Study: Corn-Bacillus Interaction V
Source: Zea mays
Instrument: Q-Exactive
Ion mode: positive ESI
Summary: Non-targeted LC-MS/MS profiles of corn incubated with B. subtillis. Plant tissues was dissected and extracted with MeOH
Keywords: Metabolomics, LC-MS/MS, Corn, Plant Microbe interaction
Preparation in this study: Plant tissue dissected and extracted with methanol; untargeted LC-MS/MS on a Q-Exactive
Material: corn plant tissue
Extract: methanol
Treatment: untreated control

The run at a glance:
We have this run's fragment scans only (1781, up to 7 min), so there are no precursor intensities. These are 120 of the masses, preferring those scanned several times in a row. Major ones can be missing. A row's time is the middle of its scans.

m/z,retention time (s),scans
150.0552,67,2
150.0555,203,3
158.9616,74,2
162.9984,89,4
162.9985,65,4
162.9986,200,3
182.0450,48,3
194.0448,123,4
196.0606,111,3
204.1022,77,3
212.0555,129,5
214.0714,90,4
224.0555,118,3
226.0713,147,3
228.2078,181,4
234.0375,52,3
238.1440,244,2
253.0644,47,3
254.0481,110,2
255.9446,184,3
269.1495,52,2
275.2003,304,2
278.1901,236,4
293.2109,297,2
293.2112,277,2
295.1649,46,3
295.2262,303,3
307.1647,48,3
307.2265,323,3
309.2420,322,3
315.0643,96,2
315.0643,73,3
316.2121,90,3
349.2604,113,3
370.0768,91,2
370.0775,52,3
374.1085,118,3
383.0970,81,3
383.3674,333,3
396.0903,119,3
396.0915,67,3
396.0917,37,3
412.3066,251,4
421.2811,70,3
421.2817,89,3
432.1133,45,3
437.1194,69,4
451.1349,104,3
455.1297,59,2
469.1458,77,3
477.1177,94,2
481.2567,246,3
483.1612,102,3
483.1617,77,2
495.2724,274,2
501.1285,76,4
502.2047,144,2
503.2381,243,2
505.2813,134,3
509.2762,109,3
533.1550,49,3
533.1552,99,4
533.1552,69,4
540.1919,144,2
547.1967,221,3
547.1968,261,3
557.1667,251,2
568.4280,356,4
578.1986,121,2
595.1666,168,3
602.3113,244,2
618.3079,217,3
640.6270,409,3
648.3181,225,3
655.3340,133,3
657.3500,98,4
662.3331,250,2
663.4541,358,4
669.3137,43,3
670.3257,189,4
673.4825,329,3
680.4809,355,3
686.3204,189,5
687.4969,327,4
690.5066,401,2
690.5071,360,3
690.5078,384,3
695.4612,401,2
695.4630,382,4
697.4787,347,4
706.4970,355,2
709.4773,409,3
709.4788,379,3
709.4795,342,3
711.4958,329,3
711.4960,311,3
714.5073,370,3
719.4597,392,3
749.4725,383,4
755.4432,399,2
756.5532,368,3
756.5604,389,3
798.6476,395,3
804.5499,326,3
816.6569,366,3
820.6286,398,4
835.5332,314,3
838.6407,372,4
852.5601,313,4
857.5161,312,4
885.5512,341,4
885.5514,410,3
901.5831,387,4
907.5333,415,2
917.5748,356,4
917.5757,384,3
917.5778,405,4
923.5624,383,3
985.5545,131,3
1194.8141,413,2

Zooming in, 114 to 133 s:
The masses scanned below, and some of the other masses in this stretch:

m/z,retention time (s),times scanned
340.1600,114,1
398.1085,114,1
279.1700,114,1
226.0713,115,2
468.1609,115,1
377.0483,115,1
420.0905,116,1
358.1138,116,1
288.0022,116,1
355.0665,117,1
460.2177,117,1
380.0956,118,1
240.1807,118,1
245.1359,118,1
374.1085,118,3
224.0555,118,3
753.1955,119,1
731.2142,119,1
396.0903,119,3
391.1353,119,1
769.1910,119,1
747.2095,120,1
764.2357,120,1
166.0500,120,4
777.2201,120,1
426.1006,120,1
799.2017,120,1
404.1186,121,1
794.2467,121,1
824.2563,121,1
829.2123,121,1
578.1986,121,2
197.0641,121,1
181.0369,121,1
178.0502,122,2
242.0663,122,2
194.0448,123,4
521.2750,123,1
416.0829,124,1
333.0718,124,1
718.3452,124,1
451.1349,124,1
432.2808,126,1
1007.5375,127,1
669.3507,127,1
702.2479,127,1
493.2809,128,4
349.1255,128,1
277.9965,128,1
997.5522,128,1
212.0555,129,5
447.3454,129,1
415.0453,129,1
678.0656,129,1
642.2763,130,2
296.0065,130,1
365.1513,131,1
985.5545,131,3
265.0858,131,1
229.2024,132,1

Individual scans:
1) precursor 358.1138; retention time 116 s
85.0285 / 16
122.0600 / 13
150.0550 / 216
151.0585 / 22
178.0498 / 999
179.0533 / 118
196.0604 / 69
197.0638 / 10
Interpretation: [M+H]+ of C15H19NO9; probably HMBOA + O-Hex, COc1ccc2c(c1)OC(OC1OC(CO)C(O)C(O)C1O)C(=O)N2 or a near isomer. Confidence 0.75.

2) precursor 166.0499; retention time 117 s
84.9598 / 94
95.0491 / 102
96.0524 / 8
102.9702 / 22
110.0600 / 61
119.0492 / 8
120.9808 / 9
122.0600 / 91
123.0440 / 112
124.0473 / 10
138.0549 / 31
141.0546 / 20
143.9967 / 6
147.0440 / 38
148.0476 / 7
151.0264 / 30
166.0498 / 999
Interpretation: Ion formula C8H8NO3+; adduct and structure open. Possibly formed in the source. Confidence 1.00.

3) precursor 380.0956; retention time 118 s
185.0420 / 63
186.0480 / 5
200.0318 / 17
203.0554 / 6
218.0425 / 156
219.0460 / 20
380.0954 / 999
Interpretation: Elutes with scan 1, and the two masses fit one molecule, C15H19NO9, as [M+H]+ there and [M+Na]+ here. [M+Na]+ of C15H19NO9; probably HMBOA + O-Hex, COc1ccc2c(c1)OC(OC1OC(CO)C(O)C(O)C1O)C(=O)N2 or a near isomer. Confidence 0.70.

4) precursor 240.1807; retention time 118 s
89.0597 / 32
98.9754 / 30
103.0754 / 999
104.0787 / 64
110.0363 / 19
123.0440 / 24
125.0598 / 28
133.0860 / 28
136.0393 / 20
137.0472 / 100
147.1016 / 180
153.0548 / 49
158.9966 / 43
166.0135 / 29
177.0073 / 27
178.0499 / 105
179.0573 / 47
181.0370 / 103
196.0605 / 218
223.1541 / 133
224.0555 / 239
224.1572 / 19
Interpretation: C10H22O5, seen as [M+NH4]+; assigned to Tetraglyme, COCCOCCOCCOCCOC. Confidence 0.97.
Structure candidates for C10H22O5 [M+NH4]+, most likely first: Tetraglyme, COCCOCCOCCOCCOC 97%; not listed 3%

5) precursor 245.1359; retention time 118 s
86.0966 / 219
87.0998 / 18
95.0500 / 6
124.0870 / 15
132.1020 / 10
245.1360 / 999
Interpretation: Comes out with scan 4, and together they fit one molecule, C10H22O5, as [M+NH4]+ there and [M+Na]+ here. Without that clue: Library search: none. Formula: undetermined. Low-mass fragments fit 86.0966 C5H12N+.

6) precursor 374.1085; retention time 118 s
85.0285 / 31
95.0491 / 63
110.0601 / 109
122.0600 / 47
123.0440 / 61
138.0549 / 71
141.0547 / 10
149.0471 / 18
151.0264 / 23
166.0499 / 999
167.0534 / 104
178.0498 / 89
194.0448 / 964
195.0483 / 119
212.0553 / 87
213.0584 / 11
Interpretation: Formula C15H19NO10, ion [M+H]+. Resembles DIMBOA + O-Hex (COc1ccc2c(c1)OC(OC1OC(CO)C(O)C(O)C1O)C(=O)N2O) but not peak for peak; possibly an isomer.

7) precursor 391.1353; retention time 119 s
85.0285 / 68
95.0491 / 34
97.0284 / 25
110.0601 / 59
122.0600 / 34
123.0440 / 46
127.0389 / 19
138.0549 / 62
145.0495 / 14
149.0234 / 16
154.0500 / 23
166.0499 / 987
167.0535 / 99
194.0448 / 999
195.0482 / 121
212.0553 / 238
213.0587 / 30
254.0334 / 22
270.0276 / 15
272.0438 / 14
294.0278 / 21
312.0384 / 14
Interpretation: Comes out with scan 6, and together they fit one molecule, C15H19NO10, as [M+H]+ there and [M+NH4]+ here. [M+NH4]+ of C15H19NO10: DIMBOA + O-Hex, COc1ccc2c(c1)OC(OC1OC(CO)C(O)C(O)C1O)C(=O)N2O, or an isomer much like it. Confidence 0.90.

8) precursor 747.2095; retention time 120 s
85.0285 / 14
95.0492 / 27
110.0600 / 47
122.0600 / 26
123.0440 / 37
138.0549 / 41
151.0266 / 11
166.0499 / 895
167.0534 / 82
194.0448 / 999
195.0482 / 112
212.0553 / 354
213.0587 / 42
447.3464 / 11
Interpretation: Elutes with scan 7, and the two masses fit one molecule, C15H19NO10, as [M+NH4]+ there and [2M+H]+ here. So this ion is probably C30H39N2O20+.

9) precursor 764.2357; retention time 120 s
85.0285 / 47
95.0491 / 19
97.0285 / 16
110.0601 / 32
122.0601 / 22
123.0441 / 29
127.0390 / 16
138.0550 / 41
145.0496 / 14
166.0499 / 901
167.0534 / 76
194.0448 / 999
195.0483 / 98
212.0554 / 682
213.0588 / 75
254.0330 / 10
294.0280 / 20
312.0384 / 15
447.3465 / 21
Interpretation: Comes out with scan 7, and together they fit one molecule, C15H19NO10, as [M+NH4]+ there and [2M+NH4]+ here. That would make the ion C30H42N3O20+.

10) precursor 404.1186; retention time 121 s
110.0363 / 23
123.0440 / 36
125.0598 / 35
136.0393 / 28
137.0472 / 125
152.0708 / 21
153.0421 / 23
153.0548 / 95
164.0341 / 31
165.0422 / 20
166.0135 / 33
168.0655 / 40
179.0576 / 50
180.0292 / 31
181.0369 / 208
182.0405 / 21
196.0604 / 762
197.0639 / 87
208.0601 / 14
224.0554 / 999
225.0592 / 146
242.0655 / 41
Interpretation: [M+H]+ of C16H21NO11; a weak lead is COc1ccc2c(c1OC)OC(OC1OC(CO)C(O)C(O)C1O)C(=O)N2O or something close to it. Confidence 0.58. Likely class: Organooxygen compounds.

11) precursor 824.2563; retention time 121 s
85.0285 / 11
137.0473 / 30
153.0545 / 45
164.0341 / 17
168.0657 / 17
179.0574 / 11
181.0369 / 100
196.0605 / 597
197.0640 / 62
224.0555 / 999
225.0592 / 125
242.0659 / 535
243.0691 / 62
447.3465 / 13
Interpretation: Elutes with scan 10, and together they fit one molecule, C16H21NO11, as [M+H]+ there and [2M+NH4]+ here. That would make the ion C32H46N3O22+.

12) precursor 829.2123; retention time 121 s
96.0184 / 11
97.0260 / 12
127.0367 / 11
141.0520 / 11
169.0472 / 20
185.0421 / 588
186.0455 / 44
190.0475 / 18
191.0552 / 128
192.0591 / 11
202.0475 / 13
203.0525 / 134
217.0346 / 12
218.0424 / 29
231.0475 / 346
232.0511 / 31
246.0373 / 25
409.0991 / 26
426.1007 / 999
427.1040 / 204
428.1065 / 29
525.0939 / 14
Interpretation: Comes out with scan 10, and the two masses fit one molecule, C16H21NO11, as [M+H]+ there and [2M+Na]+ here. That would make the ion C32H42N2NaO22+.

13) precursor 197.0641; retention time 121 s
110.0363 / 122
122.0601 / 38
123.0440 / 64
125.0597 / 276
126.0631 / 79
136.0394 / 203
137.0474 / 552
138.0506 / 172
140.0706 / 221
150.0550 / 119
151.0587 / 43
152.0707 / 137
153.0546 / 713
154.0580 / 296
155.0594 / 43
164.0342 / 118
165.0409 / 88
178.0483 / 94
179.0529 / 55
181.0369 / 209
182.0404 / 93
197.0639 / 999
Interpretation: Ion C9H10NO4+, likely [M+H]+ of C9H9NO4; structure open. What was isolated is the M+1 isotope of that ion. Confidence 0.92.

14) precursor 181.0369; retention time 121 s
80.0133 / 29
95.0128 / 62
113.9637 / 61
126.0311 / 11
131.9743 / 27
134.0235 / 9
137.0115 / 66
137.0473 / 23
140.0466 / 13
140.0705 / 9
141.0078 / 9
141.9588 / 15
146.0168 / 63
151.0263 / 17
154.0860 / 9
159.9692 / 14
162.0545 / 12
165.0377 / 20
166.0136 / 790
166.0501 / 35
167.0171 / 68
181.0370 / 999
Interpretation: Likely calcium adduct ion: CaC2H11N3O4+. Confidence 0.57.

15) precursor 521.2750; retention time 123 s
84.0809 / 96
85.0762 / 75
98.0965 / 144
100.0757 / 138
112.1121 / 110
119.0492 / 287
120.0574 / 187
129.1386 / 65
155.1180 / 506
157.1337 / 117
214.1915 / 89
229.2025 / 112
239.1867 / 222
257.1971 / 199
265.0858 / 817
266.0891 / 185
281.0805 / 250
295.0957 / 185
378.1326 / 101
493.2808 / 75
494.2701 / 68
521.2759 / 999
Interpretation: Best ion formula, uncertain: C29H37N4O5+. Confidence 0.63.

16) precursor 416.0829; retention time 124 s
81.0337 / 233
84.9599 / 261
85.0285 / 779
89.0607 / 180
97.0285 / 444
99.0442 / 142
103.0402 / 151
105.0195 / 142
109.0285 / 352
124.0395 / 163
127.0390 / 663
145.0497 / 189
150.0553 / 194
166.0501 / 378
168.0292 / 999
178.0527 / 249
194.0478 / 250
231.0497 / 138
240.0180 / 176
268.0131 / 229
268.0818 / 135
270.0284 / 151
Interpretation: Ion C16H18NO12+, likely [M+H]+ of C16H17NO12; structure open. Confidence 0.74.

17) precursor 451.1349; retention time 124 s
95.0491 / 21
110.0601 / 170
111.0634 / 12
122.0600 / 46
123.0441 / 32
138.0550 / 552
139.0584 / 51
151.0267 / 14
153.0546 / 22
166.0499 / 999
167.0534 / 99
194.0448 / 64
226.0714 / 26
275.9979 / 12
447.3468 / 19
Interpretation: Best ion formula, uncertain: C20H23N2O10+. Confidence 0.72.

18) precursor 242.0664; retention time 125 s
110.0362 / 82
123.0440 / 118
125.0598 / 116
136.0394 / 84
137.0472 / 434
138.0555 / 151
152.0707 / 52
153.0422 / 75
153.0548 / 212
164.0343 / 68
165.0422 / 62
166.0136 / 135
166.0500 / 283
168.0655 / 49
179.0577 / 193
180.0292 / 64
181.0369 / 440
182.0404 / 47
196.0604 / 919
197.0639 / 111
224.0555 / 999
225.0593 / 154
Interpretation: Ion formula C10H12NO6+; adduct and structure open. Confidence 1.00.

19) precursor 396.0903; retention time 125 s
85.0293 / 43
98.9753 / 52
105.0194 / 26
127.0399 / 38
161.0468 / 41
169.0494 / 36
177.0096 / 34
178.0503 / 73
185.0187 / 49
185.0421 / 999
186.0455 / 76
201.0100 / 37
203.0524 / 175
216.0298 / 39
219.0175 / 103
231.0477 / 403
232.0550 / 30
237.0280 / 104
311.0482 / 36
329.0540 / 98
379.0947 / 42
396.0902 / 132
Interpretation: Comes out with scan 7, and together they fit one molecule, C15H19NO10, as [M+NH4]+ there and [M+Na]+ here. [M+Na]+ of C15H19NO10; a weak lead is DIMBOA + O-Hex, COc1ccc2c(c1)OC(OC1OC(CO)C(O)C(O)C1O)C(=O)N2O or something close to it. This scan alone may not settle the call. Confidence 0.57.

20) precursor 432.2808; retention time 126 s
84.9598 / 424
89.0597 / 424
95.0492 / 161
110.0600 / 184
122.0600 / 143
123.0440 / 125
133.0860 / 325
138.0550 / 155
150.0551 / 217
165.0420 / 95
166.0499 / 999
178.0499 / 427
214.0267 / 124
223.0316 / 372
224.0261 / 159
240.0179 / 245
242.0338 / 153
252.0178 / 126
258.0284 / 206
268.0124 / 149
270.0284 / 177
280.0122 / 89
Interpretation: Best ion formula, uncertain: C18H42NO10+. Confidence 0.83.

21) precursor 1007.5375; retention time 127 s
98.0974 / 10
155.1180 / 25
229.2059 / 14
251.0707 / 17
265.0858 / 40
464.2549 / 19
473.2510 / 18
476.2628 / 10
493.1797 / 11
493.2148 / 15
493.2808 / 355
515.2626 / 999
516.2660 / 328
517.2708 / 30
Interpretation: Ion C56H72N8NaO8+, likely [2M+Na]+ of C28H36N4O4; structure open. Another ion of the same compound would help confirm this. Confidence 0.74.

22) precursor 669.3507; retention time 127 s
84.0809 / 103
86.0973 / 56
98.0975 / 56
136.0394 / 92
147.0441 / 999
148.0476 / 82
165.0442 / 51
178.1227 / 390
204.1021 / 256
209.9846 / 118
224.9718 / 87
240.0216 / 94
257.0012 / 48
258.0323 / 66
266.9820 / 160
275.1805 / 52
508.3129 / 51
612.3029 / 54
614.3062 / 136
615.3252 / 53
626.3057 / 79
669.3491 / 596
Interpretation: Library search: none. Formula: undetermined. Low-mass fragments fit 86.0973 C5H12N+, 84.0809 C5H10N+.

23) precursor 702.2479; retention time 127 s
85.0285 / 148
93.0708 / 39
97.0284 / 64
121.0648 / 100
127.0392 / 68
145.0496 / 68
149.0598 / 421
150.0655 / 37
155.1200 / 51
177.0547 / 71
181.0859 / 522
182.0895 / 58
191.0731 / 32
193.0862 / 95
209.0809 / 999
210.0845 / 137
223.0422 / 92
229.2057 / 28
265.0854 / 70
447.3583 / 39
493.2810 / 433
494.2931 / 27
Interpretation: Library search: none. Formula: undetermined. Low-mass fragments fit 127.0392 C6H7O3+, 85.0285 C4H5O2+.

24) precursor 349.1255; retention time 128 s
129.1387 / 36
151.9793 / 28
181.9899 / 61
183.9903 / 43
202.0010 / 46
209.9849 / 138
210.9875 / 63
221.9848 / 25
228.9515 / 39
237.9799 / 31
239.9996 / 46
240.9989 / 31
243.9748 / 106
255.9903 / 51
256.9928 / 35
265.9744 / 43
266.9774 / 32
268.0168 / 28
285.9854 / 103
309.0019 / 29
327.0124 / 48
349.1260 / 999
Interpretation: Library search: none. Formula: undetermined. Low-mass fragments fit 129.1387 C7H17N2+.

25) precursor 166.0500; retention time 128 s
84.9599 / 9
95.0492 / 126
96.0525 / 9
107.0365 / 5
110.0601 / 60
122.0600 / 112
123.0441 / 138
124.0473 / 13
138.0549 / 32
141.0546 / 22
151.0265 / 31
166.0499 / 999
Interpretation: Tentative: Coixol (C8H7NO3, [M+H]+), COc1ccc2[nH]c(=O)oc2c1, or a close isomer.

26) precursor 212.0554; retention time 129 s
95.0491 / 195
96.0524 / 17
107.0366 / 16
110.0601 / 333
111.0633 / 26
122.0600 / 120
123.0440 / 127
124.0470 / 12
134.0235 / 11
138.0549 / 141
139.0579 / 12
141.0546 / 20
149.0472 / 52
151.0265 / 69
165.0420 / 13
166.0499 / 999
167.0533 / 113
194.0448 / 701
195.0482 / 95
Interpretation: [M+H]+ of C9H9NO5, probably DIMBOA, COc1ccc2c(c1)OC(O)C(=O)N2O. Confidence 0.80.
Structure candidates for C9H9NO5 [M+H]+, most likely first: DIMBOA, COc1ccc2c(c1)OC(O)C(=O)N2O 80%; not listed 20%

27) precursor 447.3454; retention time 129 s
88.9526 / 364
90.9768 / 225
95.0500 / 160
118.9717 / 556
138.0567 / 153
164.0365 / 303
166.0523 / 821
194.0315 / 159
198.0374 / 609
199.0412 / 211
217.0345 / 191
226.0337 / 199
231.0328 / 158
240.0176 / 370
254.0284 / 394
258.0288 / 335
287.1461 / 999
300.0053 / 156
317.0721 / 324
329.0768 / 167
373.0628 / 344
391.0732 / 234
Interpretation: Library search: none. Formula: undetermined. Low-mass fragments fit 95.0500 C6H7O+.

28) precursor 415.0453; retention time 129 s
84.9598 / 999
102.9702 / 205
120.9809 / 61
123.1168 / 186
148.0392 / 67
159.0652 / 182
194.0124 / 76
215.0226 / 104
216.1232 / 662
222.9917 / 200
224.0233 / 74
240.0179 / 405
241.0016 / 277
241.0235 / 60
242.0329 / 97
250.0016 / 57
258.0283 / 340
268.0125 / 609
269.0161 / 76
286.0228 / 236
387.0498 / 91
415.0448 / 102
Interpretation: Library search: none. Formula: undetermined. Low-mass fragments fit 123.1168 C9H15+.

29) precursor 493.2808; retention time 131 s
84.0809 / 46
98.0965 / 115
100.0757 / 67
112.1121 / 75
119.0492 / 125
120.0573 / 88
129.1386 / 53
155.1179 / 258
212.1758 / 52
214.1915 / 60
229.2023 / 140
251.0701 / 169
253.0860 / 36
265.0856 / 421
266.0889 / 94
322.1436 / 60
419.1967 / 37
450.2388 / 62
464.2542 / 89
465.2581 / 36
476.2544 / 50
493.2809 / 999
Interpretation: [M+H]+ of C28H36N4O4; a weak lead is O=C1C2c3cc(ccc3OC2c2ccc(O)cc2)C2CC(O)=NCCCN1CCCCNCCCN2 or something close to it. Confidence 0.52.
Structure candidates for C28H36N4O4 [M+H]+, most likely first: O=C1C2c3cc(ccc3OC2c2ccc(O)cc2)C2CC(O)=NCCCN1CCCCNCCCN2 35%; O=C1CC2NCCCNCCCCN(CCCN1)C(=O)C=Cc1ccc(O)c(c1)Oc1ccc2cc1 12%; O=C1CC2NCCCNCCCCN(CCCN1)C(=O)C1c3c(cccc32)OC1c1ccc(O)cc1 11%; O=C1CC2NCCCCNCCCN(CCCN1)C(=O)C1c3cc2ccc3OC1c1ccc(O)cc1 6%; not listed 36%

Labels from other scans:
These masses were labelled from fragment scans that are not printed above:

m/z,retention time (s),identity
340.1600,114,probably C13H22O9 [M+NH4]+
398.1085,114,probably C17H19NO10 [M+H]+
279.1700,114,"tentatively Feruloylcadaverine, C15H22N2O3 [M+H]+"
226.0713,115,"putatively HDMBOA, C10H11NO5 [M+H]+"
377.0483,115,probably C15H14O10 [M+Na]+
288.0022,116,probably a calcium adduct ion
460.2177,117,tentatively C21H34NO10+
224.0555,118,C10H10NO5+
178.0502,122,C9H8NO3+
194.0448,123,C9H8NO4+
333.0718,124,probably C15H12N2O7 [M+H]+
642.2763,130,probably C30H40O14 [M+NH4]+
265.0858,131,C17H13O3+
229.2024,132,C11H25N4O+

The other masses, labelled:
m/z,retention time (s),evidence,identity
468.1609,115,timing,probably [2M+NH4]+ of the molecule that gives 226.0713 (putatively HDMBOA)
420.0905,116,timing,probably [M+Na]+ of the molecule that gives 398.1085 (C17H19NO10)
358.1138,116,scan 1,"likely HMBOA + O-Hex or an isomer, C15H19NO9 [M+H]+"
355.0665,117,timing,probably [M+H]+ of the molecule that gives 377.0483 (C15H14O10)
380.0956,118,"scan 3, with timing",probably [M+Na]+ of the molecule that gives 358.1138 (likely HMBOA + O-Hex or an isomer)
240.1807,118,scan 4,"Tetraglyme, C10H22O5 [M+NH4]+, usually a lab contaminant"
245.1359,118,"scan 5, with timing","probably [M+Na]+ of the molecule that gives 240.1807 (Tetraglyme), usually a lab contaminant"
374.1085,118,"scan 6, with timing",probably [M+H]+ of the molecule that gives 391.1353 (DIMBOA + O-Hex or an isomer)
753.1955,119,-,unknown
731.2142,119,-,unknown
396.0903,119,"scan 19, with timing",probably [M+Na]+ of the molecule that gives 391.1353 (DIMBOA + O-Hex or an isomer)
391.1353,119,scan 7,"DIMBOA + O-Hex or an isomer, C15H19NO10 [M+NH4]+"
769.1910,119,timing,probably [2M+Na]+ of the molecule that gives 391.1353 (DIMBOA + O-Hex or an isomer)
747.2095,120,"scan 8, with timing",probably [2M+H]+ of the molecule that gives 391.1353 (DIMBOA + O-Hex or an isomer)
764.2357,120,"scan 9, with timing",probably [2M+NH4]+ of the molecule that gives 391.1353 (DIMBOA + O-Hex or an isomer)
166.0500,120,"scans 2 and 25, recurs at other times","tentatively Coixol or an isomer, C8H7NO3 [M+H]+ (perhaps background, or a peak's tail)"
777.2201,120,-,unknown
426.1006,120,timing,probably [M+Na]+ of the molecule that gives 404.1186 (C16H21NO11)
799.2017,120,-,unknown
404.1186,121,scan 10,"tentatively COc1ccc2c(c1OC)OC(OC1OC(CO)C(O)C(O)C1O)C(=O)N2O or an isomer, C16H21NO11 [M+H]+"
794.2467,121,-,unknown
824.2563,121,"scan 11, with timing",probably [2M+NH4]+ of the molecule that gives 404.1186 (C16H21NO11)
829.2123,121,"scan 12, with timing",probably [2M+Na]+ of the molecule that gives 404.1186 (C16H21NO11)
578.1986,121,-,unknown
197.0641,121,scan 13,perhaps an isotope peak of C9H10NO4+
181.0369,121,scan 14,probably a calcium adduct ion
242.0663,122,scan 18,C10H12NO6+
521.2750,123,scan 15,tentatively C29H37N4O5+
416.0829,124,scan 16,probably C16H17NO12 [M+H]+
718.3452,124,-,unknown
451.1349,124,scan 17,tentatively C20H23N2O10+
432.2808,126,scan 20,tentatively C18H42NO10+
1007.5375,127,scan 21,probably C28H36N4O4 [2M+Na]+
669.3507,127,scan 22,unknown
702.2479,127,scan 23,unknown
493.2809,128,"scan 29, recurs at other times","tentatively O=C1C2c3cc(ccc3OC2c2ccc(O)cc2)C2CC(O)=NCCCN1CCCCNCCCN2 or an isomer, C28H36N4O4 [M+H]+ (perhaps background, or a peak's tail)"
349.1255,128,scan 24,unknown
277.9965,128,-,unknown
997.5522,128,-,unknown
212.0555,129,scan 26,"likely DIMBOA, C9H9NO5 [M+H]+"
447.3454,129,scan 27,unknown
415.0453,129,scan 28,unknown
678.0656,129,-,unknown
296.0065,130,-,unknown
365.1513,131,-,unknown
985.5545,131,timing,probably [2M+H]+ of the molecule that gives 1007.5375 (C28H36N4O4)

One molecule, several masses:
- At 114 s, 2 masses probably come from one molecule, C17H19NO10: 398.1085 [M+H]+ and 420.0905 [M+Na]+.
- At 115 s, 2 masses probably come from one molecule, putatively HDMBOA (C10H11NO5): 226.0713 [M+H]+ and 468.1609 [2M+NH4]+.
- At 115 s, 2 masses probably come from one molecule, C15H14O10: 377.0483 [M+Na]+ and 355.0665 [M+H]+.
- At 116 s, 2 masses probably come from one molecule, likely HMBOA + O-Hex or an isomer (C15H19NO9): 358.1138 [M+H]+ and 380.0956 [M+Na]+.
- At 118 s, 2 masses probably come from one molecule, Tetraglyme (C10H22O5), usually a lab contaminant: 240.1807 [M+NH4]+ and 245.1359 [M+Na]+.
- At 119 s, 6 masses probably come from one molecule, DIMBOA + O-Hex or an isomer (C15H19NO10): 391.1353 [M+NH4]+, 374.1085 [M+H]+, 396.0903 [M+Na]+, 747.2095 [2M+H]+, 769.1910 [2M+Na]+ and 764.2357 [2M+NH4]+.
- At 121 s, 4 masses probably come from one molecule, tentatively COc1ccc2c(c1OC)OC(OC1OC(CO)C(O)C(O)C1O)C(=O)N2O or an isomer (C16H21NO11): 404.1186 [M+H]+, 426.1006 [M+Na]+, 829.2123 [2M+Na]+ and 824.2563 [2M+NH4]+.
- At 127 s, 2 masses probably come from one molecule, C28H36N4O4: 1007.5375 [2M+Na]+ and 985.5545 [2M+H]+.